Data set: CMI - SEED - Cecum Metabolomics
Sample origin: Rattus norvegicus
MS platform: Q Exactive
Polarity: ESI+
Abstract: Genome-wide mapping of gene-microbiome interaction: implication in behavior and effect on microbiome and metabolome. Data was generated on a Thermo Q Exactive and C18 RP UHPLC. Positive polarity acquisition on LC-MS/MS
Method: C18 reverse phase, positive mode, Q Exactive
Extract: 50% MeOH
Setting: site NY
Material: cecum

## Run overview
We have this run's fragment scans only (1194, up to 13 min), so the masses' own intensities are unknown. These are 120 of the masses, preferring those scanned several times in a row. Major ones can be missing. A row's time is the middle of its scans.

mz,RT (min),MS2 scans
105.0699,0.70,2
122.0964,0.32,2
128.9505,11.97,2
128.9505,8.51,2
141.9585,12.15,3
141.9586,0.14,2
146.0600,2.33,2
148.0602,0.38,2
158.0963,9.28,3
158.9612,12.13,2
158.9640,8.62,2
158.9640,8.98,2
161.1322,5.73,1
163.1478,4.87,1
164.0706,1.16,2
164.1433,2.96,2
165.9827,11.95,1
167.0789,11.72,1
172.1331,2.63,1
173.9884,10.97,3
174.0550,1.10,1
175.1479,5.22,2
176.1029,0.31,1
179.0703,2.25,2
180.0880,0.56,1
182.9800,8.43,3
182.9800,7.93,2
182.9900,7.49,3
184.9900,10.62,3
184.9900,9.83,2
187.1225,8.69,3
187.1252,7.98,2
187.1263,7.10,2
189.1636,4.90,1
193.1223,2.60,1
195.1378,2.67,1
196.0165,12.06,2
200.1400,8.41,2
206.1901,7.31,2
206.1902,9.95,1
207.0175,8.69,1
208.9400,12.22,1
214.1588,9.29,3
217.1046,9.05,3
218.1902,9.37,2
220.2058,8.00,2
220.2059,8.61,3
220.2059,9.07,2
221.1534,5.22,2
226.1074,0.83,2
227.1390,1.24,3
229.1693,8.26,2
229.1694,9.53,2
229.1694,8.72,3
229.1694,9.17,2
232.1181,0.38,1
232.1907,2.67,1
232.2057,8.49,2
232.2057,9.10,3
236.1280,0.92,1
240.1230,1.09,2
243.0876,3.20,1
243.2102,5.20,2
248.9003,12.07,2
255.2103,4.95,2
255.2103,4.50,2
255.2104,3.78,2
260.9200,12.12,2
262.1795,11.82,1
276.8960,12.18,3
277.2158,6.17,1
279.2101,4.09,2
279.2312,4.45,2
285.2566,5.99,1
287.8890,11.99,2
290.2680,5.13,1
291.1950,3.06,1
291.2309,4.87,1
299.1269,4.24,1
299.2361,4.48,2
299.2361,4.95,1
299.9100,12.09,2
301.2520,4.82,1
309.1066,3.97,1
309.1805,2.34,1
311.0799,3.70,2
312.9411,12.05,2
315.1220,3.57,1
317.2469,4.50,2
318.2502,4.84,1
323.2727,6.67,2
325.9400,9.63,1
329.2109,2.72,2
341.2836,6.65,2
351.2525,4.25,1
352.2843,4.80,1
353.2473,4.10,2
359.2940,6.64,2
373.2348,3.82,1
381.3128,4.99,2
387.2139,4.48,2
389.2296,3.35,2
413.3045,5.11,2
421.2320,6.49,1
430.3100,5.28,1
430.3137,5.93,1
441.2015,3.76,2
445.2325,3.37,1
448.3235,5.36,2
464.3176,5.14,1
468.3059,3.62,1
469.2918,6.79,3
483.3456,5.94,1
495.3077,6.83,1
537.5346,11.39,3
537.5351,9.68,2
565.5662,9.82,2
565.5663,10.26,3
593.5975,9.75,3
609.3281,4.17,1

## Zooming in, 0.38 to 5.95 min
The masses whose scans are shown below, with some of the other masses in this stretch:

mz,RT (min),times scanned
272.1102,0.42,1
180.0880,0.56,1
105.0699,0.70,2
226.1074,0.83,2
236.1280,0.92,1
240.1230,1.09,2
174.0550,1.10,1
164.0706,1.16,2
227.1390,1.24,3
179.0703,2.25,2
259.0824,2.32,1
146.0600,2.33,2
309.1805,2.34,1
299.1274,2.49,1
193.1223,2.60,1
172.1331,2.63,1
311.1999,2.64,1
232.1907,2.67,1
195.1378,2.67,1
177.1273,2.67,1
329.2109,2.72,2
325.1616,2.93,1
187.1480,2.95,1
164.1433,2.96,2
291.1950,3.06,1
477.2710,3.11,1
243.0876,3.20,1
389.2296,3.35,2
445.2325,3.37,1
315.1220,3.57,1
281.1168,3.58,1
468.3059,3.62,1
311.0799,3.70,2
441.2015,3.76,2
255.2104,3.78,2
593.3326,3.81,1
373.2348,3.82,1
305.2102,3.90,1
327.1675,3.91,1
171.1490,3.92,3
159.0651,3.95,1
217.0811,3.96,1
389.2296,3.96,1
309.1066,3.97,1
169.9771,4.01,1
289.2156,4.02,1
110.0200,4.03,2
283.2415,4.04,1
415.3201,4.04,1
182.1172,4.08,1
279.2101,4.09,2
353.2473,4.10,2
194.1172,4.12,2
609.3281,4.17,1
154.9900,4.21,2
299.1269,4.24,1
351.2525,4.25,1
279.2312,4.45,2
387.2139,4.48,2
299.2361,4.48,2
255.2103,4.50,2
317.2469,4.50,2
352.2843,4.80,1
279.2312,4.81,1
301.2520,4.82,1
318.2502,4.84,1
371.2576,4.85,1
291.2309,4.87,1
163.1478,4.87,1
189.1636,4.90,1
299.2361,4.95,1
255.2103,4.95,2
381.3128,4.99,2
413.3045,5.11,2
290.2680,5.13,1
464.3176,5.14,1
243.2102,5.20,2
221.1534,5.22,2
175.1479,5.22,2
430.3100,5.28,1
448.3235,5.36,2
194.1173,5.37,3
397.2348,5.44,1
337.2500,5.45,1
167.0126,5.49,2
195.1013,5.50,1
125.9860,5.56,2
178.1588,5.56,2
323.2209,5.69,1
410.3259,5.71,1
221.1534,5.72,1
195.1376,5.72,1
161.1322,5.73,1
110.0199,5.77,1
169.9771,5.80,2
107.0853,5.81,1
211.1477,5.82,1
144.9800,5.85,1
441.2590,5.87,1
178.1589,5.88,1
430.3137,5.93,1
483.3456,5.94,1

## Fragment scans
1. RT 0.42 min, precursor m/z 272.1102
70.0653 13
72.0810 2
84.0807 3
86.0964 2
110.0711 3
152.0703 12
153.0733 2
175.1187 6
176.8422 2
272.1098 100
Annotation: Ion formula C10H19NNaO6+; adduct and structure open. This ion alone may not settle the call. Estimated probability 0.91.
Peak assignments: 272.1098 precursor; 152.0703 C8H10NO2+; 86.0964 C5H12N+; 84.0807 C5H10N+; 72.0810 C4H10N+; 70.0653 C4H8N+

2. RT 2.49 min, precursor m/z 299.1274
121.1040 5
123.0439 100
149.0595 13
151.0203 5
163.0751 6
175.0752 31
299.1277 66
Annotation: Ion formula C18H19O4+; adduct and structure open. Estimated probability 1.00.
Peak assignments: 299.1277 precursor; 175.0752 C11H11O2+; 163.0751 C10H11O2+; 149.0595 C9H9O2+; 123.0439 C7H7O2+

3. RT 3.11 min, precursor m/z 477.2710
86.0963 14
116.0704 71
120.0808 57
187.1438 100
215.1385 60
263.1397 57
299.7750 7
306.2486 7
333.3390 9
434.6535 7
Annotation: Likely formula C24H36N4O6 ([M+H]+, ion C24H37N4O6+). Estimated probability 0.96. Class: Polypeptides.
Peak assignments: 263.1397 C14H19N2O3+; 215.1385 C10H19N2O3+; 187.1438 C9H19N2O2+; 120.0808 C8H10N+; 116.0704 C5H10NO2+; 86.0963 C5H12N+
Chance of each structure for C24H36N4O6 [M+H]+: CCC(C)C(NC(=O)C(N)C(C)O)C(=O)NC(Cc1ccccc1)C(=O)N1CCCC1C(=O)O (in silico) (19%); CC(C)CC(NC(=O)C(N)C(C)O)C(=O)NC(Cc1ccccc1)C(=O)N1CCCC1C(=O)O (in silico) (3%); none of these (78%)

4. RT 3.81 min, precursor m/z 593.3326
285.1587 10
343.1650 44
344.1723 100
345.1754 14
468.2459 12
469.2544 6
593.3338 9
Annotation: Likely formula C33H44N4O6 ([M+H]+, ion C33H45N4O6+). Estimated probability 0.74. Class: Tetrapyrroles and derivatives.
Peak assignments: 593.3338 precursor; 344.1723 C19H24N2O4+•; 343.1650 C19H23N2O4+; 285.1587 C17H21N2O2+
Chance of each structure for C33H44N4O6 [M+H]+: CCC1=C(C)C(Cc2[nH]c(C=C3N=C(CC4NC(=O)C(C)C4CC)C(C)=C3CCC(=O)O)c(CCC(=O)O)c2C)NC1=O (in silico) (16%); none of these (84%)

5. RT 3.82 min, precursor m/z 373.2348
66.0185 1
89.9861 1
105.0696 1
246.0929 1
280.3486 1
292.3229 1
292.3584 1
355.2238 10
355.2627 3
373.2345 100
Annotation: Best ion formula, uncertain: C21H34NaO4+. Estimated probability 0.89.
Peak assignments: 373.2345 precursor; 355.2238 C21H32NaO3+ (H2O lost); 105.0696 C8H9+
Chance of each structure for C21H34O4 [M+Na]+: CCCCCC(C)(O)C=CC1CCC(=O)C1CC=CCCCC(=O)O (22%); CCCCCC(O)C=CC1C(C)CC(=O)C1CC=CCCCC(=O)O (4%); CCCCCC(C)(O)C=CC1C(O)=CC(O)C1CC=CCCCC=O (4%); none of these (70%)

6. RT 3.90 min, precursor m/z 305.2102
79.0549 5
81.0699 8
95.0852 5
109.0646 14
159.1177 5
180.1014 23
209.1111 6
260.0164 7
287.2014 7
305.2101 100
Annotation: Ion formula C19H29O3+; adduct and structure open. A better scan would help confirm this.

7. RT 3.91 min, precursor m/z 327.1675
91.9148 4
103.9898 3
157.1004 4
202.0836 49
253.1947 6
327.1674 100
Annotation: Likely formula C17H24N2O3 ([M+Na]+, ion C17H24N2NaO3+). Estimated probability 0.86.
Peak assignments: 327.1674 precursor; 202.0836 C10H13NNaO2+; 157.1004 C12H13+

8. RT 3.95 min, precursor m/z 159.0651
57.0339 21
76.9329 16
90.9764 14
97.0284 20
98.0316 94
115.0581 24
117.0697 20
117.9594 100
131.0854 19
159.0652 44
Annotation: Best ion formula, uncertain: C7H11O4+. A better scan would help confirm this.

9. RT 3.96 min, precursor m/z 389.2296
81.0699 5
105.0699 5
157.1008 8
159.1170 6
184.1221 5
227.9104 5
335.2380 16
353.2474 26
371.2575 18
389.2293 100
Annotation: Best ion formula, uncertain: C21H34NaO5+. A better scan would help confirm this.

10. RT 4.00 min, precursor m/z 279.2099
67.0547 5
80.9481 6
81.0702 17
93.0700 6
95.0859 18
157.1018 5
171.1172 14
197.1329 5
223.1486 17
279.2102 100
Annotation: Best ion formula, uncertain: C21H27+. This ion alone may not settle the call. Estimated probability 0.81.
Peak assignments: 279.2102 precursor; 223.1486 C17H19+ (C4H8 lost); 197.1329 C15H17+ (C6H10 lost); 171.1172 C13H15+; 157.1018 C12H13+; 95.0859 C7H11+; 93.0700 C7H9+; 81.0702 C6H9+; 67.0547 C5H7+

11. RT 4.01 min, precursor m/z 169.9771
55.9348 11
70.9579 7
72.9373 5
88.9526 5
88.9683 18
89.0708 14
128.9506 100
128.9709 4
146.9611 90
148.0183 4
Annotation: Reads as inorganic or metal-containing ion. Estimated probability 0.80.

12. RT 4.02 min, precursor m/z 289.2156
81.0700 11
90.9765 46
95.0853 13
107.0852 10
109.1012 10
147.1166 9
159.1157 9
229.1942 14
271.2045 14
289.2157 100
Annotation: Ion formula C19H29O2+; adduct and structure open. Estimated probability 1.00. Class: Steroids and steroid derivatives.
Peak assignments: 289.2157 precursor; 271.2045 C19H27O+ (H2O lost); 229.1942 C17H25+ (C2H4O2 lost); 159.1157 C12H15+; 147.1166 C11H15+; 109.1012 C8H13+; 107.0852 C8H11+; 95.0853 C7H11+; 81.0700 C6H9+
Chance of each structure for C19H28O2 [M+H]+: androstanedione, CC12CCC3C(CCC4CC(=O)CCC43C)C1CCC2=O (21%); CC12CCC3C(CCC4C(=O)CCCC43C)C1CCC2=O (8%); CC12CCC3C(CCC4CCC(=O)CC43C)C1CCC2=O (8%); CC12CC(=O)C3C(CCC4CCCCC43C)C1CCC2=O (7%); none of these (56%)

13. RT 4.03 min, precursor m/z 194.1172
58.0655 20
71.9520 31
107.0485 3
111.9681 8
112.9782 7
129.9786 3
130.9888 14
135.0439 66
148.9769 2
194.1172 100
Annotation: Likely formula C11H16NO2 ([M]+, ion C11H16NO2+). Estimated probability 0.81.
Peak assignments: 194.1172 precursor; 135.0439 C8H7O2+ (C3H9N lost); 58.0655 C3H8N+
Chance of each structure for C11H16NO2 [M]+: (4-carboxyphenyl)methyl-trimethylazanium, C[N+](C)(C)Cc1ccc(C(=O)O)cc1 (48%); (3-carboxyphenyl)methyl-trimethylazanium, C[N+](C)(C)Cc1cccc(C(=O)O)c1 (3%); none of these (49%)

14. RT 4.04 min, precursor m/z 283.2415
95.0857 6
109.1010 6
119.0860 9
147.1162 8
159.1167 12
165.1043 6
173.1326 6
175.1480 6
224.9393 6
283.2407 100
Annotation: Best ion formula, uncertain: C21H31+. Estimated probability 0.82.
Peak assignments: 283.2407 precursor; 175.1480 C13H19+; 173.1326 C13H17+; 159.1167 C12H15+; 147.1162 C11H15+; 119.0860 C9H11+; 109.1010 C8H13+; 95.0857 C7H11+

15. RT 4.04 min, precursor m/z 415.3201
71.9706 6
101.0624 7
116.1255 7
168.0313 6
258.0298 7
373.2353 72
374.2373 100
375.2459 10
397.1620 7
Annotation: Ion formula C27H43O3+; adduct and structure open. A better scan would help confirm this. Some main peaks are unassigned, so the spectrum may be mixed.

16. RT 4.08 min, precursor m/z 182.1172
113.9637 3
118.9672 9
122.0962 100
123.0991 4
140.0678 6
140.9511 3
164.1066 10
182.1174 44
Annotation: Likely formula C10H15NO2 ([M+H]+, ion C10H16NO2+). A better scan would help confirm this. Estimated probability 0.91.
Peak assignments: 182.1174 precursor; 164.1066 C10H14NO+ (H2O lost); 122.0962 C8H12N+ (C2H4O2 lost)

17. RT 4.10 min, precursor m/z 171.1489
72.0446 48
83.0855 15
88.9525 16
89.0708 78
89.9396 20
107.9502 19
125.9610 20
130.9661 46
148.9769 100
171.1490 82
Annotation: Best ion formula, uncertain: C9H19N2O+.

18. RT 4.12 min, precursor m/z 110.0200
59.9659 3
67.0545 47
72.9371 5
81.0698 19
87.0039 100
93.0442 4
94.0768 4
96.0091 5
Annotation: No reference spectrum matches. No formula scored well.

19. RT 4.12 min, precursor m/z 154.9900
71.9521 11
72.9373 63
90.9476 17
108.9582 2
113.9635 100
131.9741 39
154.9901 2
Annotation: Reads as inorganic or metal-containing ion. Estimated probability 0.80.

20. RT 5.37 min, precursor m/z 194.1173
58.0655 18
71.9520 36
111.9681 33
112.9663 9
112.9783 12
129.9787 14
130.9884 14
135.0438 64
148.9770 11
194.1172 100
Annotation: Likely formula C11H16NO2 ([M]+, ion C11H16NO2+).

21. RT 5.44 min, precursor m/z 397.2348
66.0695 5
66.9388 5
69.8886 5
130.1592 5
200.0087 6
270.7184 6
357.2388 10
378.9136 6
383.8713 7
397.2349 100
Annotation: Best ion formula, uncertain: C23H34NaO4+.

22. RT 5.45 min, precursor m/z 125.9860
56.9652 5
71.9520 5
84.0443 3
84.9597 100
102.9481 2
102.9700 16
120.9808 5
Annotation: Probably not a sample metabolite as such: calcium adduct ion, CaC3H4NO2+. Estimated probability 0.65.

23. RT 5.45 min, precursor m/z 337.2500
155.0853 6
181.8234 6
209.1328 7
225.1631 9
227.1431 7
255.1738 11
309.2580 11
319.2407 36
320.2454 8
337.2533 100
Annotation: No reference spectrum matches. No formula scored well. Losses from the precursor: H2O to 319.2407.

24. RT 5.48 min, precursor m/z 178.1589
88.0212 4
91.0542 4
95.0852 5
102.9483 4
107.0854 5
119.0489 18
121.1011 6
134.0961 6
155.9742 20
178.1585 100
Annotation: Ion formula C12H20N+; adduct and structure open.

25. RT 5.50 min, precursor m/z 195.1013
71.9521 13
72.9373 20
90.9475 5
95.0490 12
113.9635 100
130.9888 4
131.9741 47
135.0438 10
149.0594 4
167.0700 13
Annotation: Likely formula C11H14O3 ([M+H]+, ion C11H15O3+). Some main peaks are unassigned, so the spectrum may be mixed.

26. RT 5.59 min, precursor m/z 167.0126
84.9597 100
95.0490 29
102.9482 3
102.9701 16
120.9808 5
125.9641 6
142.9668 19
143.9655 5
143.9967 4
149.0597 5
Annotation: Reads as inorganic or metal-containing ion. Estimated probability 0.80.

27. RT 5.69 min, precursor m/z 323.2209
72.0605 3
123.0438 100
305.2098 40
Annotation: Likely formula C19H30O4 ([M+H]+, ion C19H31O4+). Estimated probability 0.90.
Peak assignments: 305.2098 C19H29O3+ (H2O lost); 123.0438 C7H7O2+
Chance of each structure for C19H30O4 [M+H]+: O=C(O)CCCCCCCCCCCCc1ccc(O)c(O)c1 (in silico) (13%); 1-(3,5-dihydroxyphenyl)-12-hydroxytridecan-2-one, CC(O)CCCCCCCCCC(=O)Cc1cc(O)cc(O)c1 (10%); 13-(3,5-dihydroxyphenyl)-12-hydroxytridecan-6-one, CCCCCC(=O)CCCCCC(O)Cc1cc(O)cc(O)c1 (6%); none of these (71%)

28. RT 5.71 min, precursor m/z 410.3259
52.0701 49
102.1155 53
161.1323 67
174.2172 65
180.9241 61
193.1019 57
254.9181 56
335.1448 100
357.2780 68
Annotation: Best ion formula, uncertain: C24H44NO4+. Some main peaks are unassigned, so the spectrum may be mixed.

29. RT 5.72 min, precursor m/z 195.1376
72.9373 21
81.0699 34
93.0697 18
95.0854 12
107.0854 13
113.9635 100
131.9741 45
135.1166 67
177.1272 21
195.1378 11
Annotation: Likely formula C12H18O2 ([M+H]+, ion C12H19O2+).

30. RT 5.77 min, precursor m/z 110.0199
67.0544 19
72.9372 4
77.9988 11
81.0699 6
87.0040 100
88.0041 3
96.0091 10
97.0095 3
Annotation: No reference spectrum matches. No formula scored well.

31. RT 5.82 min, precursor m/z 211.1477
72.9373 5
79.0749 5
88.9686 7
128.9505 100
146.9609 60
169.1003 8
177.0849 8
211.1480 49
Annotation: Ion formula C16H19+; adduct and structure open. A better scan would help confirm this. Some main peaks are unassigned, so the spectrum may be mixed.

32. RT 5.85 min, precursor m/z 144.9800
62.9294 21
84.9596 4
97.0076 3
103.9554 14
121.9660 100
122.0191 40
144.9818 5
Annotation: Reads as inorganic or metal-containing ion. Estimated probability 0.80.

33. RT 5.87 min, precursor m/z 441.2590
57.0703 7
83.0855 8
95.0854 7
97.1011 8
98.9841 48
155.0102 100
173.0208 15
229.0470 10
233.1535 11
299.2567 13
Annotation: A weak lead: LPG O-14:1, C20H41O8P, [M+H]+. Estimated probability 0.63.
Peak assignments: 299.2567 C18H35O3+; 233.1535 C15H21O2+; 229.0470 C6H14O7P+; 173.0208 C3H10O6P+; 155.0102 C3H8O5P+; 98.9841 H4O4P+; 97.1011 C7H13+; 95.0854 C7H11+; 83.0855 C6H11+; 57.0703 C4H9+

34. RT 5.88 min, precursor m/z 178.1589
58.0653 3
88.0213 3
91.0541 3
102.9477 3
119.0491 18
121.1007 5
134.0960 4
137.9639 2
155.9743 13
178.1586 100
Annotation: Best ion formula, uncertain: C12H20N+.

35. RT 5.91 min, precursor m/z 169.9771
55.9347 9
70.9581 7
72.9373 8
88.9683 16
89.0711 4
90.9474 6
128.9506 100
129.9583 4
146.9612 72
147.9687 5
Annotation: Reads as inorganic or metal-containing ion. Estimated probability 0.80.

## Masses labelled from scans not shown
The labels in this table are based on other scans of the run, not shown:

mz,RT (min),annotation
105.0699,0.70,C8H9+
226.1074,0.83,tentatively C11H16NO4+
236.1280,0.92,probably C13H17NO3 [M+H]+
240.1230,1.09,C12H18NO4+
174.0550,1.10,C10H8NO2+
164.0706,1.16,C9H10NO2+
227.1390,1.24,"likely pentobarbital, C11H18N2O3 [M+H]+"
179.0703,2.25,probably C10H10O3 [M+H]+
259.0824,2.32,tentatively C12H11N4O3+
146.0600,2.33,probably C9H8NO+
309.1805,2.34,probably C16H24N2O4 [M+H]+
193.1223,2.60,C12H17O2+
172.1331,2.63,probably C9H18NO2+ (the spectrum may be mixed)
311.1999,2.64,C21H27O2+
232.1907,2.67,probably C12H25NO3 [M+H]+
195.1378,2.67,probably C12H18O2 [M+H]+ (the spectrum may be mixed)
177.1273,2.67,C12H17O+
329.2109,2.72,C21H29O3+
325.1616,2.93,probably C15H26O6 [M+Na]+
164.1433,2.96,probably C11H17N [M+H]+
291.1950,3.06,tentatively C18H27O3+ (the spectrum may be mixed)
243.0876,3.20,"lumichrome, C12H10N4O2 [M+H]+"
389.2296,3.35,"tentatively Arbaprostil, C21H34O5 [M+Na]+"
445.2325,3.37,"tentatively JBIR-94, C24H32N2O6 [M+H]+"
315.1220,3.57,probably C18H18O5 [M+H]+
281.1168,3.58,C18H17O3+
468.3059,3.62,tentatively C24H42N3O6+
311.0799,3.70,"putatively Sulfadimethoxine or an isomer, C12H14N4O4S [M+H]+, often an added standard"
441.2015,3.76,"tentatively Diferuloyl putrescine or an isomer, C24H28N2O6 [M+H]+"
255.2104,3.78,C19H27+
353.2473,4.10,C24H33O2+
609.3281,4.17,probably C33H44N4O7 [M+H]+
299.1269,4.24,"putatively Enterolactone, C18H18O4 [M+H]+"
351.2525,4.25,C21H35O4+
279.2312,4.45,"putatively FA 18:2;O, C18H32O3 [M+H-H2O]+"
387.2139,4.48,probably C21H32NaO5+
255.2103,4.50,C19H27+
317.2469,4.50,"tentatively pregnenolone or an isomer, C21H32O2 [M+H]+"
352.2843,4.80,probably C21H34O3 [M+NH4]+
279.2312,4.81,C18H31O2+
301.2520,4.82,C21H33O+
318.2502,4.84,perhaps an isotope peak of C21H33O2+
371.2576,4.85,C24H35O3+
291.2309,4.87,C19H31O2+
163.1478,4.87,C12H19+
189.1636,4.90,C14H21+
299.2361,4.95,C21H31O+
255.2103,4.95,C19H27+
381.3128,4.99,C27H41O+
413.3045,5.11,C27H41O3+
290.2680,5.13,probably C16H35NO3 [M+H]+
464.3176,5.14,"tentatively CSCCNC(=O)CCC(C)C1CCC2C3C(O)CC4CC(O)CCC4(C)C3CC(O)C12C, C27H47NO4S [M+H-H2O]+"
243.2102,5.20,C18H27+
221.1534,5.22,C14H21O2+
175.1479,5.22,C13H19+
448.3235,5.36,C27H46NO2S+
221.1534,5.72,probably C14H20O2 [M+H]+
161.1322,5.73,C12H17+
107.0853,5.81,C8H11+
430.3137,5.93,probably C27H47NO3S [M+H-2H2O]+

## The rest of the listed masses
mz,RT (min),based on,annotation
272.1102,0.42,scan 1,probably C10H19NNaO6+
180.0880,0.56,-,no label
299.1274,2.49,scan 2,C18H19O4+
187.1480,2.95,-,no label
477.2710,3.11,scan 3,probably C24H36N4O6 [M+H]+
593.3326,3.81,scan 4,probably C33H44N4O6 [M+H]+
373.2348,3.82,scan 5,tentatively C21H34NaO4+
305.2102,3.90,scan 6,probably C19H29O3+
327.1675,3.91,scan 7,probably C17H24N2O3 [M+Na]+
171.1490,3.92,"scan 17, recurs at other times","tentatively C9H19N2O+ (perhaps background, or a peak's tail)"
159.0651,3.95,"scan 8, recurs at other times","tentatively C7H11O4+ (perhaps background, or a peak's tail)"
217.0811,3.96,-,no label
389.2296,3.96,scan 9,tentatively C21H34NaO5+
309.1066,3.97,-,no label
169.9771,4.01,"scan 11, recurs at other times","probably an inorganic or metal-containing ion (perhaps background, or a peak's tail)"
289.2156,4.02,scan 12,C19H29O2+
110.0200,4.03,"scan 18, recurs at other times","no label (perhaps background, or a peak's tail)"
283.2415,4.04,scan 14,tentatively C21H31+
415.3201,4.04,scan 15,probably C27H43O3+ (the spectrum may be mixed)
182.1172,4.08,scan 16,probably C10H15NO2 [M+H]+
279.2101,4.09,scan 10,tentatively C21H27+
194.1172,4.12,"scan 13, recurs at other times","probably C11H16NO2 [M]+ (perhaps background, or a peak's tail)"
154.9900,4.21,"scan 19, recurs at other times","probably an inorganic or metal-containing ion (perhaps background, or a peak's tail)"
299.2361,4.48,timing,probably [M+H-H2O]+ of the molecule that gives 317.2469 (tentatively pregnenolone or an isomer)
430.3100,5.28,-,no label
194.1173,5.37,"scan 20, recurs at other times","probably C11H16NO2 [M]+ (perhaps background, or a peak's tail)"
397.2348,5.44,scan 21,tentatively C23H34NaO4+
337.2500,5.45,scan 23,no label
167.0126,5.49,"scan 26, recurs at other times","probably an inorganic or metal-containing ion (perhaps background, or a peak's tail)"
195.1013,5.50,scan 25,probably C11H14O3 [M+H]+ (the spectrum may be mixed)
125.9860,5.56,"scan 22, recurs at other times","probably a calcium adduct ion (perhaps background, or a peak's tail)"
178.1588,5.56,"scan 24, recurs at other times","probably C12H20N+ (perhaps background, or a peak's tail)"
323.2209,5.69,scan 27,probably C19H30O4 [M+H]+
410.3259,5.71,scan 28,tentatively C24H44NO4+ (the spectrum may be mixed)
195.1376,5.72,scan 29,probably C12H18O2 [M+H]+
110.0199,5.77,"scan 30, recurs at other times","no label (perhaps background, or a peak's tail)"
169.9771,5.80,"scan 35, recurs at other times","probably an inorganic or metal-containing ion (perhaps background, or a peak's tail)"
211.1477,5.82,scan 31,probably C16H19+ (the spectrum may be mixed)
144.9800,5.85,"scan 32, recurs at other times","probably an inorganic or metal-containing ion (perhaps background, or a peak's tail)"
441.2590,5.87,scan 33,"tentatively LPG O-14:1, C20H41O8P [M+H]+"
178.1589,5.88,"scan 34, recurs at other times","tentatively C12H20N+ (perhaps background, or a peak's tail)"
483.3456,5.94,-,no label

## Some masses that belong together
- At 4.50 min, 2 masses probably come from one molecule, tentatively pregnenolone or an isomer (C21H32O2): 317.2469 [M+H]+ and 299.2361 [M+H-H2O]+.